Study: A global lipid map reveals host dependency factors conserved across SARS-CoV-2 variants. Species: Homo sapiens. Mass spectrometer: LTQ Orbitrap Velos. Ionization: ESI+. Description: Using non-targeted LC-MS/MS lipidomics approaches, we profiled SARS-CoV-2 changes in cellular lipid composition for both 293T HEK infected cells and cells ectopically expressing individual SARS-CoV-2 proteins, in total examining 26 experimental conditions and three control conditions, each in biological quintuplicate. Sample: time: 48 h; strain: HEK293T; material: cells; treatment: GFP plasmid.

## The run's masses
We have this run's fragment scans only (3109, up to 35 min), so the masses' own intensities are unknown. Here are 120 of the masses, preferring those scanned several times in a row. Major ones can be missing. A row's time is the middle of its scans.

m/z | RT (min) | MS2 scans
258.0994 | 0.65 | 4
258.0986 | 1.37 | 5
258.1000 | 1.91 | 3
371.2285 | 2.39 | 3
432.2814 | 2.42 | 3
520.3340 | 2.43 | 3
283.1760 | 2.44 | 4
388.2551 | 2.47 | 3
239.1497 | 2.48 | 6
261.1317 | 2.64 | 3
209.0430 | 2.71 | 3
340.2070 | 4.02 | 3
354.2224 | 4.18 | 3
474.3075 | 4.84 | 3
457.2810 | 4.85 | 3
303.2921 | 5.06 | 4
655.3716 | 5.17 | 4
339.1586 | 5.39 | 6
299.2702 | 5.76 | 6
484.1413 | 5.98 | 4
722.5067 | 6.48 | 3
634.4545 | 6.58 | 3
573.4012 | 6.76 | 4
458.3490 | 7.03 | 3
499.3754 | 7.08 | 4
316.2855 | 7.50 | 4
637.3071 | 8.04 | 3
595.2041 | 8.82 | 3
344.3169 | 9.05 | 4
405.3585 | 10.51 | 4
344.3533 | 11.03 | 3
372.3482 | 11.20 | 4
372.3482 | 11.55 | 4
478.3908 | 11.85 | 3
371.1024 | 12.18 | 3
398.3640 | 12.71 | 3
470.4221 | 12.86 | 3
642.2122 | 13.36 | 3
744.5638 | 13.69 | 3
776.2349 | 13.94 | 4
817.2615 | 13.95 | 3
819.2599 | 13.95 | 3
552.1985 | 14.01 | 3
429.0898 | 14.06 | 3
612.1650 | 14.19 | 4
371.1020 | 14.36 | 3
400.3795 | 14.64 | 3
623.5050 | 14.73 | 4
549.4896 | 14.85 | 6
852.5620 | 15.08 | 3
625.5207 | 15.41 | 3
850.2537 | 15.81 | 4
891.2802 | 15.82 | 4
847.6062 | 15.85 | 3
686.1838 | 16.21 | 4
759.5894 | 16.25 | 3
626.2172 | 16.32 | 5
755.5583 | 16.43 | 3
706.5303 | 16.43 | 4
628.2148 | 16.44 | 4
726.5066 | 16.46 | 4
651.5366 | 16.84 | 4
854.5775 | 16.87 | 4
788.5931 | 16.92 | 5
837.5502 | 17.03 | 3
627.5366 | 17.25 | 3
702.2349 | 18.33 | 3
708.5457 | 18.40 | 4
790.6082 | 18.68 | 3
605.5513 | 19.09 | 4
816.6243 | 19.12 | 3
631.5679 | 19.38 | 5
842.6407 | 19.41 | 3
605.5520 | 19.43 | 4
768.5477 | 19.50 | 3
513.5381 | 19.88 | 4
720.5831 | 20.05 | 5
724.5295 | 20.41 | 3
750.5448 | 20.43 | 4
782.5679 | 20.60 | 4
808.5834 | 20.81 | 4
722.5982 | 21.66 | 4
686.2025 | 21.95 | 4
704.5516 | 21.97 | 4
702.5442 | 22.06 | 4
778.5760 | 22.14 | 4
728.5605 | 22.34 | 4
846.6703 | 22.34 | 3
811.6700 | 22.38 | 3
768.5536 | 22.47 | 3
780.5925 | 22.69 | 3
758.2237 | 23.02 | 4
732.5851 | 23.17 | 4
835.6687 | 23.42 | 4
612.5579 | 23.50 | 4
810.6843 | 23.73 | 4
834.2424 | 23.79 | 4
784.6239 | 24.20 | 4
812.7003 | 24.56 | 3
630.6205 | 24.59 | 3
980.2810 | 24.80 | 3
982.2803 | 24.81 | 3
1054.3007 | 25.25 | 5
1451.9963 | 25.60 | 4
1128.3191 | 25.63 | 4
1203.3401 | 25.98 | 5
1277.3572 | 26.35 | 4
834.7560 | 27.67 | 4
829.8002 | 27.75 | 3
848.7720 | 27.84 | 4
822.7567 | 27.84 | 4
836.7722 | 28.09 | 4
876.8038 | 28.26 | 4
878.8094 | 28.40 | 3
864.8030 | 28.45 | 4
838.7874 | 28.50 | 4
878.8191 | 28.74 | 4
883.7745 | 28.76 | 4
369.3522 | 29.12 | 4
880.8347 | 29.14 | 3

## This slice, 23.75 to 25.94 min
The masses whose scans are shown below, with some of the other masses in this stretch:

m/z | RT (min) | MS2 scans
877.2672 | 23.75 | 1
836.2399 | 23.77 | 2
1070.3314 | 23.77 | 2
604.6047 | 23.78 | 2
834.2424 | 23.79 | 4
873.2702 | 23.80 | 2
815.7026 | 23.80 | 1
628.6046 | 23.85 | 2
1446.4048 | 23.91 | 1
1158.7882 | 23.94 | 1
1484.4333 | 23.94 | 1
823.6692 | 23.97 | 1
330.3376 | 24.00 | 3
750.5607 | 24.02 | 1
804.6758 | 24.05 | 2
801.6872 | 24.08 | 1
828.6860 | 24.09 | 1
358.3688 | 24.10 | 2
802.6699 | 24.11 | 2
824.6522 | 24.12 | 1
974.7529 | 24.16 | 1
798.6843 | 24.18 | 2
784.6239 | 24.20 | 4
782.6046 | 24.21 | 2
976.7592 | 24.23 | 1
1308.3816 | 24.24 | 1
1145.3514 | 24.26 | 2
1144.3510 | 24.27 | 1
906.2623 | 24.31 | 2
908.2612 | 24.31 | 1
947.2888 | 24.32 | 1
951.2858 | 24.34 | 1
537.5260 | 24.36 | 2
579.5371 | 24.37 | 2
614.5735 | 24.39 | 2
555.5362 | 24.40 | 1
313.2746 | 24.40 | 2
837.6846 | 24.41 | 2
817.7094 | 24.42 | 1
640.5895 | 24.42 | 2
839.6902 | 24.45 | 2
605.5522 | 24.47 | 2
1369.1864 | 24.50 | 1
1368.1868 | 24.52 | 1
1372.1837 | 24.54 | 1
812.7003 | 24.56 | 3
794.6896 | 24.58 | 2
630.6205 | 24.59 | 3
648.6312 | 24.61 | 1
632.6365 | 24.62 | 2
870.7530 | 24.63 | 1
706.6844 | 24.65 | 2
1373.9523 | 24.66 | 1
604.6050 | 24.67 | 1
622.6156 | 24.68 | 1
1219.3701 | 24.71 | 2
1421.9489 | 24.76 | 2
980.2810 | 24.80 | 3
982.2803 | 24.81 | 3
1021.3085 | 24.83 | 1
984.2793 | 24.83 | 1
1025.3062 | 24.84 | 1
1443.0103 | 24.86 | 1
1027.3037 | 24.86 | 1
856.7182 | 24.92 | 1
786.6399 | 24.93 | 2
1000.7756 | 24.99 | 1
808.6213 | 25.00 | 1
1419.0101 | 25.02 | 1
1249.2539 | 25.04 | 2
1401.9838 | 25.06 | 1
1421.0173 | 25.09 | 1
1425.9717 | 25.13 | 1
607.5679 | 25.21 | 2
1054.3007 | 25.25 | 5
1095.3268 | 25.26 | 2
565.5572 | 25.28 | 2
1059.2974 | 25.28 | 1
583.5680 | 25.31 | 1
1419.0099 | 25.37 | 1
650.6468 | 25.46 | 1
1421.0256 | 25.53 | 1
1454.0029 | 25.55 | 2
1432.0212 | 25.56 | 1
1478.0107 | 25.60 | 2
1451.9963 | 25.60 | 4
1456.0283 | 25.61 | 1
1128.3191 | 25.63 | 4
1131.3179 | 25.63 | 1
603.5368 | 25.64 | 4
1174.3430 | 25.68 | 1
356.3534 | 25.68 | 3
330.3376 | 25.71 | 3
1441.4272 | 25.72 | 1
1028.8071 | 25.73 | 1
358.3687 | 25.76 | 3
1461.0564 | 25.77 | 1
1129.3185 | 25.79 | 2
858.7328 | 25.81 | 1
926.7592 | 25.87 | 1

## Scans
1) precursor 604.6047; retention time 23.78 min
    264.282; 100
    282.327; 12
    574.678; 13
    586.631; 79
Composition C40H78NO2+; not identified further. A better scan would help confirm this.

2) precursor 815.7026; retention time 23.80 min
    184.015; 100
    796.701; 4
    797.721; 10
Ion formula probably C47H96N2O6P+.

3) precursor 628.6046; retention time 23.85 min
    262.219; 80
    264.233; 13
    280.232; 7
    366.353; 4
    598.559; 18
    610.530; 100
Composition C42H78NO2+; not identified further. A better scan would help confirm this.

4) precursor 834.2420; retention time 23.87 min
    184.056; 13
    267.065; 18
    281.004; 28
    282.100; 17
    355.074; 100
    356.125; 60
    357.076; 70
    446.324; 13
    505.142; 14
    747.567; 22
Likely siloxane background ion. A better scan would help confirm this.

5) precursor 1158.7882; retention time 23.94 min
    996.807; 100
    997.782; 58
Ion formula probably C60H113NNaO18+. This ion alone may not settle the call.
Assigned peaks:
996.807 = C56H111NNaO11+

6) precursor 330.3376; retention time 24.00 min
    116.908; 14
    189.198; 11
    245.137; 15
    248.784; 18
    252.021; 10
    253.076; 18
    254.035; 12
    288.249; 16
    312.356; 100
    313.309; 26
Composition C20H44NO2+; not identified further. Some main peaks are unassigned, so the spectrum may be mixed.

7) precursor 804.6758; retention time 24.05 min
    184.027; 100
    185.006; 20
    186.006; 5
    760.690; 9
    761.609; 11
Ion formula probably C46H93NO7P+. What was isolated is the M+2 isotope of that ion.

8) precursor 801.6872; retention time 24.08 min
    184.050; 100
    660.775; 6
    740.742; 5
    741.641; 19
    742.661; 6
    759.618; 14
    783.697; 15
Likely the lipid SM 41:1;O2 (C46H93N2O6P, [M+H]+). A better scan would help confirm this.

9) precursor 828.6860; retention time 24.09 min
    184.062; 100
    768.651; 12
Ion formula probably C48H95NO7P+. A better scan would help confirm this.

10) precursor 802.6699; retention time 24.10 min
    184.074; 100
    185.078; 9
Level 3: PC O-38:1 | C46H92NO7P | [M+H]+. Only the total of carbons and double bonds is known.
Assigned peaks:
184.074 = C5H15NO4P+

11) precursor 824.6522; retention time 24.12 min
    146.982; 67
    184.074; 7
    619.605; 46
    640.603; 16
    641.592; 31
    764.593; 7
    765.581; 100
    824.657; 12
Elutes with scan 10, and the two masses fit one molecule, C46H92NO7P, as [M+H]+ there and [M+Na]+ here. That would make the ion C46H92NNaO7P+.
Assigned peaks:
824.657 = C46H92NNaO7P+ (precursor)
765.581 = C43H83NaO7P+ (C3H9N lost)
764.593 = C43H84NNaO6P+ (C3H8O lost)
619.605 = C41H79O3+
146.982 = C2H5NaO4P+

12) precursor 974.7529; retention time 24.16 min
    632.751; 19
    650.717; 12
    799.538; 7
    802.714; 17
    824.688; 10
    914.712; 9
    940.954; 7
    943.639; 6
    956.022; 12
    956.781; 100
Ion formula probably C54H104NO13+. A better scan would help confirm this.

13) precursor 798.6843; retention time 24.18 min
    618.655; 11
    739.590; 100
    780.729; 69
Ion formula probably C47H92NO8+. A better scan would help confirm this.

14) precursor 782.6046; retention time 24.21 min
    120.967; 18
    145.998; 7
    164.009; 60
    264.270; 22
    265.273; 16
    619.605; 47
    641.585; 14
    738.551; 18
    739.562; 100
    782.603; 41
A weak lead: PE O-38:1, C43H86NO7P, [M+Na]+.
Assigned peaks:
782.603 = C43H86NNaO7P+ (precursor)
739.562 = C41H81NaO7P+ (C2H5N lost)
641.585 = C41H78NaO3+
619.605 = C41H79O3+
264.270 = C18H34N+
164.009 = C2H8NNaO4P+
145.998 = C2H6NNaO3P+

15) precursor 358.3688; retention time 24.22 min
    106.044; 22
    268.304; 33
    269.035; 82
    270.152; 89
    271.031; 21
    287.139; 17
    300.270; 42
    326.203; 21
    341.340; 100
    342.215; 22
Composition C22H48NO2+; not identified further.

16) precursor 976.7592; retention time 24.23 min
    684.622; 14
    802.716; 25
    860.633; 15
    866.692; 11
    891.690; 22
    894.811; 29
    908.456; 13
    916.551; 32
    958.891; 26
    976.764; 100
Ion formula probably C54H104NO13+. What was isolated is the M+2 isotope of that ion.

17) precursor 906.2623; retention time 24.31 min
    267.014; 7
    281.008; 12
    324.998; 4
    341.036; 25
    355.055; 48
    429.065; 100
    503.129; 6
Likely siloxane background ion. A better scan would help confirm this.

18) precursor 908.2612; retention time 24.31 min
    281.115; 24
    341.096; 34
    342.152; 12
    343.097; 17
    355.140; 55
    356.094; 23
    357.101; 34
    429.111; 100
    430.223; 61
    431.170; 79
Likely siloxane background ion. A better scan would help confirm this.

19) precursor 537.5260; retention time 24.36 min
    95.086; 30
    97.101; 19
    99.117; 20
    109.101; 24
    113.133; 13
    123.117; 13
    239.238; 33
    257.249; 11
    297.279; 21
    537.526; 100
Formula candidates: C35H69O3+ 0.88. If right, neutral C35H68O3, [M+H]+. Under C35H69O3+: fragment formulas: 297.279 C19H37O2+, 257.249 C16H33O2+, 239.238 C16H31O+, 123.117 C9H15+, 113.133 C8H17+, 109.101 C8H13+, 99.117 C7H15+, 97.101 C7H13+, 95.086 C7H11+.

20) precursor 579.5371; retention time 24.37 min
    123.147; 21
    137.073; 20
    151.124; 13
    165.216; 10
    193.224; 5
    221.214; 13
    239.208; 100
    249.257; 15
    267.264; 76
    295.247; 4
Composition C37H71O4+; not identified further. A better scan would help confirm this. Some main peaks are unassigned, so the spectrum may be mixed.

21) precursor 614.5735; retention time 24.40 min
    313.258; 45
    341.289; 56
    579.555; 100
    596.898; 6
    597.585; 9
Ion formula probably C37H76NO5+.

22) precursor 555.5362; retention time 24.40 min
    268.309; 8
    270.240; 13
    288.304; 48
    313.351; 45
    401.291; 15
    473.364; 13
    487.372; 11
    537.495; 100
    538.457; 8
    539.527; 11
Ion formula probably C35H71O4+. This ion alone may not settle the call. Some main peaks are unassigned, so the spectrum may be mixed.

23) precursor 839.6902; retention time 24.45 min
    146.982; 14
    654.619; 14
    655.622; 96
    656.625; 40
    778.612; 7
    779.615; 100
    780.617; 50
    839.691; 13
Ion formula probably C47H95N2NaO6P+. What was isolated is the M+2 isotope of that ion.

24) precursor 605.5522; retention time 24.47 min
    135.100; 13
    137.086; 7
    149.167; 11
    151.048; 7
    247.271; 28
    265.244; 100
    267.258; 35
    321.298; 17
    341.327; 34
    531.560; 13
Ion formula probably C39H73O4+. A better scan would help confirm this. Some main peaks are unassigned, so the spectrum may be mixed.

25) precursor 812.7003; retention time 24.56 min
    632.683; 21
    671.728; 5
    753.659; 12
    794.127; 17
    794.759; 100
Ion formula probably C48H94NO8+. A better scan would help confirm this. Some main peaks are unassigned, so the spectrum may be mixed.

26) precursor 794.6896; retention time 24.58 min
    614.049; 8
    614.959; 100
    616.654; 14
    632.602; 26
Composition C48H92NO7+; not identified further. A better scan would help confirm this. Some main peaks are unassigned, so the spectrum may be mixed.

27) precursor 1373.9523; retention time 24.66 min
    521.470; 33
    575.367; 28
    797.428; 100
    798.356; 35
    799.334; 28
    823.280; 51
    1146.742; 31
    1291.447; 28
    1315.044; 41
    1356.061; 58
Ion formula probably C75H139O17P2+. This ion alone may not settle the call. Some main peaks are unassigned, so the spectrum may be mixed.

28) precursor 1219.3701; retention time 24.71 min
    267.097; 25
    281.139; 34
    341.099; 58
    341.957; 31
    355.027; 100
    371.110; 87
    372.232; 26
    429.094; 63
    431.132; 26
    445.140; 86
Ion formula probably C54H68NaO30+.

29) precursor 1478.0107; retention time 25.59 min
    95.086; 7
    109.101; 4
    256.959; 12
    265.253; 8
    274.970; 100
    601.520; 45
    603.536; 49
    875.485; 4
A weak lead: CL 72:5, C81H148O17P2, [M+Na]+.
Assigned peaks:
274.970 = C3H10NaO9P2+
265.253 = C18H33O+
256.959 = C3H8NaO8P2+
109.101 = C8H13+
95.086 = C7H11+

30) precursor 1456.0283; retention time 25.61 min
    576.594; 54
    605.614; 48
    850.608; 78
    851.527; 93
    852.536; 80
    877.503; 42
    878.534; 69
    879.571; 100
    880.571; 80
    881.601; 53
Elutes with scan 29, and together they fit one molecule, C81H148O17P2, as [M+Na]+ there and [M+H]+ here. So this ion is probably C81H149O17P2+.

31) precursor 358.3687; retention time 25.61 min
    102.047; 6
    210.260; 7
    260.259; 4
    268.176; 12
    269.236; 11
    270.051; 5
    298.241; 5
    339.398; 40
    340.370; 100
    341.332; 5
Ion formula probably C22H48NO2+. Some main peaks are unassigned, so the spectrum may be mixed.

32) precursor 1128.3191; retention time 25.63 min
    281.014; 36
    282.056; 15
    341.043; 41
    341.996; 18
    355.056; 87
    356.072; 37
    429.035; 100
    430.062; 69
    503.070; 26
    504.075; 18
Likely siloxane background ion. A better scan would help confirm this.

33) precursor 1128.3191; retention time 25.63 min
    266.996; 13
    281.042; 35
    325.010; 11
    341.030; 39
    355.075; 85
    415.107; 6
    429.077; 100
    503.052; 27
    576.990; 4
Likely siloxane background ion. A better scan would help confirm this.

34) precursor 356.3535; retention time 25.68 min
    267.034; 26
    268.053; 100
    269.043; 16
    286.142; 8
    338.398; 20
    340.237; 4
Composition C22H46NO2+; not identified further. A better scan would help confirm this. Some main peaks are unassigned, so the spectrum may be mixed.

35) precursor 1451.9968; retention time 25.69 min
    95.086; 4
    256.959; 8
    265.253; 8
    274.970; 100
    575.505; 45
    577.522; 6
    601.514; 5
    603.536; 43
C79H146NaO17P2+; most likely C79H146O17P2 as [M+Na]+. No structure assigned. Likely class: Glycerophospholipids.
Assigned peaks:
274.970 = C3H10NaO9P2+
265.253 = C18H33O+
256.959 = C3H8NaO8P2+
95.086 = C7H11+

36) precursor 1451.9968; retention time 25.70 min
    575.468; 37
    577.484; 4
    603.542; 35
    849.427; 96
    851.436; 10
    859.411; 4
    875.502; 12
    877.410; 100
Ion formula probably C79H146NaO17P2+. A better scan would help confirm this. Some main peaks are unassigned, so the spectrum may be mixed.

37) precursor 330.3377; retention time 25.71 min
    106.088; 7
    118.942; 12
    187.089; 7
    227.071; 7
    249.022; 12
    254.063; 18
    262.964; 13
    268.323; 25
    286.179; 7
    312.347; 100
Ion formula probably C20H44NO2+. Some main peaks are unassigned, so the spectrum may be mixed.

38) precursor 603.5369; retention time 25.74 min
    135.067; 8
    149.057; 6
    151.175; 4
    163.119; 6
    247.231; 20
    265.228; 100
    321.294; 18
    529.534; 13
Composition C39H71O4+; not identified further. A better scan would help confirm this. Some main peaks are unassigned, so the spectrum may be mixed.

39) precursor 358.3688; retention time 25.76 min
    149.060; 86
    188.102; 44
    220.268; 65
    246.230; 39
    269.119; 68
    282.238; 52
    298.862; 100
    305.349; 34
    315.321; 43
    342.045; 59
Ion formula probably C22H48NO2+. Some main peaks are unassigned, so the spectrum may be mixed.

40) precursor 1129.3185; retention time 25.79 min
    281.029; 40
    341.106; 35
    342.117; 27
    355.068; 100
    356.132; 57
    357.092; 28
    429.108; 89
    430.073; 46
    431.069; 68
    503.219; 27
Likely siloxane background ion. A better scan would help confirm this.

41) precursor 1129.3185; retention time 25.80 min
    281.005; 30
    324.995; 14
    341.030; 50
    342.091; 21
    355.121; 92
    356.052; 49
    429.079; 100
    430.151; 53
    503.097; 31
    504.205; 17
Likely siloxane background ion. A better scan would help confirm this.

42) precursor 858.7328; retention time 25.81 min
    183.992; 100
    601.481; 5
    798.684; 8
Ion formula probably C50H101NO7P+. A better scan would help confirm this.
Assigned peaks:
183.992 = C7H5O4P+•

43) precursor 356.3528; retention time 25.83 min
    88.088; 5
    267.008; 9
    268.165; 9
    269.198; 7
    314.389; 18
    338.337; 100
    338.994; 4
Ion formula probably C22H46NO2+.

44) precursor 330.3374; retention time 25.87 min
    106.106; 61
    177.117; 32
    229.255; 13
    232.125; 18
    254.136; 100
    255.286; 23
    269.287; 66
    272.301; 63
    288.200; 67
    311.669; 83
Ion formula probably C20H44NO2+. Some main peaks are unassigned, so the spectrum may be mixed.

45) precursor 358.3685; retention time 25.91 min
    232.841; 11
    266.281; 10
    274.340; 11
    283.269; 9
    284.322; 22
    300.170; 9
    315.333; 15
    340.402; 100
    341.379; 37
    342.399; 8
Ion formula probably C22H48NO2+. A better scan would help confirm this.

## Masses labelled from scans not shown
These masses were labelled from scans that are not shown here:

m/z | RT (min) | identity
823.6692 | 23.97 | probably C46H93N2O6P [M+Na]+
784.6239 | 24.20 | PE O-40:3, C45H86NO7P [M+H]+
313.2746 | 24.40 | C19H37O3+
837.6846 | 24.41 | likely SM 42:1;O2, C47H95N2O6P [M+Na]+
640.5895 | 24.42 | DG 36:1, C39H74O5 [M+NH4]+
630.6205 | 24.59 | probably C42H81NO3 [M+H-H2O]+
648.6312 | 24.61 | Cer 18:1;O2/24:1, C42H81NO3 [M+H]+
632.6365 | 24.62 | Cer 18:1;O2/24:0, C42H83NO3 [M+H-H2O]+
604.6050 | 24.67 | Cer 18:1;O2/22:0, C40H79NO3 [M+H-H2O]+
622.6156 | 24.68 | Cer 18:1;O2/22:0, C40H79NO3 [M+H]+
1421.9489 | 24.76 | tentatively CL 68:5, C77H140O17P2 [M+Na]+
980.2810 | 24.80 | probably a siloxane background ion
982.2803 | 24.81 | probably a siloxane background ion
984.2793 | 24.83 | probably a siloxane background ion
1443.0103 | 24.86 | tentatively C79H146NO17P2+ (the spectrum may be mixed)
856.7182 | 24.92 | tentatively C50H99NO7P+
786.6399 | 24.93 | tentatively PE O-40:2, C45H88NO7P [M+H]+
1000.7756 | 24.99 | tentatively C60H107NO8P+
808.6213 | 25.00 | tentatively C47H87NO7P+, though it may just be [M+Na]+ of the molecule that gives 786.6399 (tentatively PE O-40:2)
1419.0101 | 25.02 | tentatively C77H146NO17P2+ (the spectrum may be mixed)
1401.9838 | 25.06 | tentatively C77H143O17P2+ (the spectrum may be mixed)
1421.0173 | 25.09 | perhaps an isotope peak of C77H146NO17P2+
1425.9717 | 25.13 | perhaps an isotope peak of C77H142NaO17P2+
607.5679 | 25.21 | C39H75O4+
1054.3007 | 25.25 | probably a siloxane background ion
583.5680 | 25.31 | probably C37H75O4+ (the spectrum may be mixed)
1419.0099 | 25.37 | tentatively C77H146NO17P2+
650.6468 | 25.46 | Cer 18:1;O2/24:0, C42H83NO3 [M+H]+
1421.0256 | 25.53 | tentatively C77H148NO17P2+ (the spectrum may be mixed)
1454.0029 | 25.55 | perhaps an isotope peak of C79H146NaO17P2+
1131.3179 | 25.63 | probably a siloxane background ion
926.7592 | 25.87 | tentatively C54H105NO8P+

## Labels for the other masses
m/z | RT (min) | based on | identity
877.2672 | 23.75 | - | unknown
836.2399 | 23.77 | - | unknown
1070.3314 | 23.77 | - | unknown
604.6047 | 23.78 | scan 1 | probably C40H78NO2+
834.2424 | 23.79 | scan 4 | probably a siloxane background ion
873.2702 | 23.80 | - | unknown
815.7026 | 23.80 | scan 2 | tentatively C47H96N2O6P+
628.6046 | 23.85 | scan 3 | probably C42H78NO2+
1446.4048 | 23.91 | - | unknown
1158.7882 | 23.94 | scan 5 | tentatively C60H113NNaO18+
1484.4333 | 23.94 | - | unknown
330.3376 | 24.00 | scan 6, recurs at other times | probably C20H44NO2+ (the spectrum may be mixed) (perhaps background, or a peak's tail)
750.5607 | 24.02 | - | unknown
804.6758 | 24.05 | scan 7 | perhaps an isotope peak of C46H93NO7P+
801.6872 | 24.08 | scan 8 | likely SM 41:1;O2, C46H93N2O6P [M+H]+
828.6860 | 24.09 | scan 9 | tentatively C48H95NO7P+
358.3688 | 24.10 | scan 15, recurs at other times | probably C22H48NO2+ (perhaps background, or a peak's tail)
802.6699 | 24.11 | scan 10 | PC O-38:1, C46H92NO7P [M+H]+
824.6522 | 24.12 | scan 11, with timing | probably [M+Na]+ of the molecule that gives 802.6699 (PC O-38:1)
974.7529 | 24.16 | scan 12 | tentatively C54H104NO13+
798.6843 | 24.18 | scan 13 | tentatively C47H92NO8+
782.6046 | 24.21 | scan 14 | tentatively PE O-38:1, C43H86NO7P [M+Na]+
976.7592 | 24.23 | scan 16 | perhaps an isotope peak of C54H104NO13+
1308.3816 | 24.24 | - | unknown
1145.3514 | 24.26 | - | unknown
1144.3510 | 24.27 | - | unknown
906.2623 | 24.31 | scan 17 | probably a siloxane background ion
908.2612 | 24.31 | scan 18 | probably a siloxane background ion
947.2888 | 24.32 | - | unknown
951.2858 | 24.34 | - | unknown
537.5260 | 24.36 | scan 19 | unknown
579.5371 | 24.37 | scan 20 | probably C37H71O4+ (the spectrum may be mixed)
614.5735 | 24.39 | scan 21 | tentatively C37H76NO5+
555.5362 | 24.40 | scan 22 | tentatively C35H71O4+ (the spectrum may be mixed)
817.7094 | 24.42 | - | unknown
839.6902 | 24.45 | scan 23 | perhaps an isotope peak of C47H95N2NaO6P+
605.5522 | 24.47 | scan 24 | tentatively C39H73O4+ (the spectrum may be mixed)
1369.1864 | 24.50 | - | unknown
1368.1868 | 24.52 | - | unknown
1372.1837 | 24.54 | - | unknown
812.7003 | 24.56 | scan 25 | tentatively C48H94NO8+ (the spectrum may be mixed)
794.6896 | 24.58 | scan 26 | probably C48H92NO7+ (the spectrum may be mixed)
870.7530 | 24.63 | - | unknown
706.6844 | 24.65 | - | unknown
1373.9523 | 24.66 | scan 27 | tentatively C75H139O17P2+ (the spectrum may be mixed)
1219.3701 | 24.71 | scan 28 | tentatively C54H68NaO30+
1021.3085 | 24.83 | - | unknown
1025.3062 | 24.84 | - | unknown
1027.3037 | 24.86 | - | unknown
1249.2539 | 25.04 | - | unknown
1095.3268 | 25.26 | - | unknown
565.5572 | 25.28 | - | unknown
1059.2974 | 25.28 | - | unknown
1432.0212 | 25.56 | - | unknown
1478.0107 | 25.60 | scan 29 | tentatively CL 72:5, C81H148O17P2 [M+Na]+
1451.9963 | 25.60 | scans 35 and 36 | probably C79H146O17P2 [M+Na]+
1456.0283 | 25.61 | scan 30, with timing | probably [M+H]+ of the molecule that gives 1478.0107 (tentatively CL 72:5)
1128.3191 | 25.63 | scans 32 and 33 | probably a siloxane background ion
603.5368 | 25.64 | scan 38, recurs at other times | probably C39H71O4+ (the spectrum may be mixed) (perhaps background, or a peak's tail)
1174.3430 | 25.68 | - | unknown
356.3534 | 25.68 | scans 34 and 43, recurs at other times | probably C22H46NO2+ (the spectrum may be mixed) (perhaps background, or a peak's tail)
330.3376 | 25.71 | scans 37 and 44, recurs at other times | tentatively C20H44NO2+ (the spectrum may be mixed) (perhaps background, or a peak's tail)
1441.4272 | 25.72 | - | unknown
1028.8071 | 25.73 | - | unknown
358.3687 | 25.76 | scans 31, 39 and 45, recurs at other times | tentatively C22H48NO2+ (the spectrum may be mixed) (perhaps background, or a peak's tail)
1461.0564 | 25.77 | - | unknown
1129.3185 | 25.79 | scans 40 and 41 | probably a siloxane background ion
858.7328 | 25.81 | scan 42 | tentatively C50H101NO7P+

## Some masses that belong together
- At 24.11 min, 2 masses probably come from one molecule, PC O-38:1 (C46H92NO7P): 802.6699 [M+H]+ and 824.6522 [M+Na]+.
- At 25.60 min, 2 masses probably come from one molecule, tentatively CL 72:5 (C81H148O17P2): 1478.0107 [M+Na]+ and 1456.0283 [M+H]+.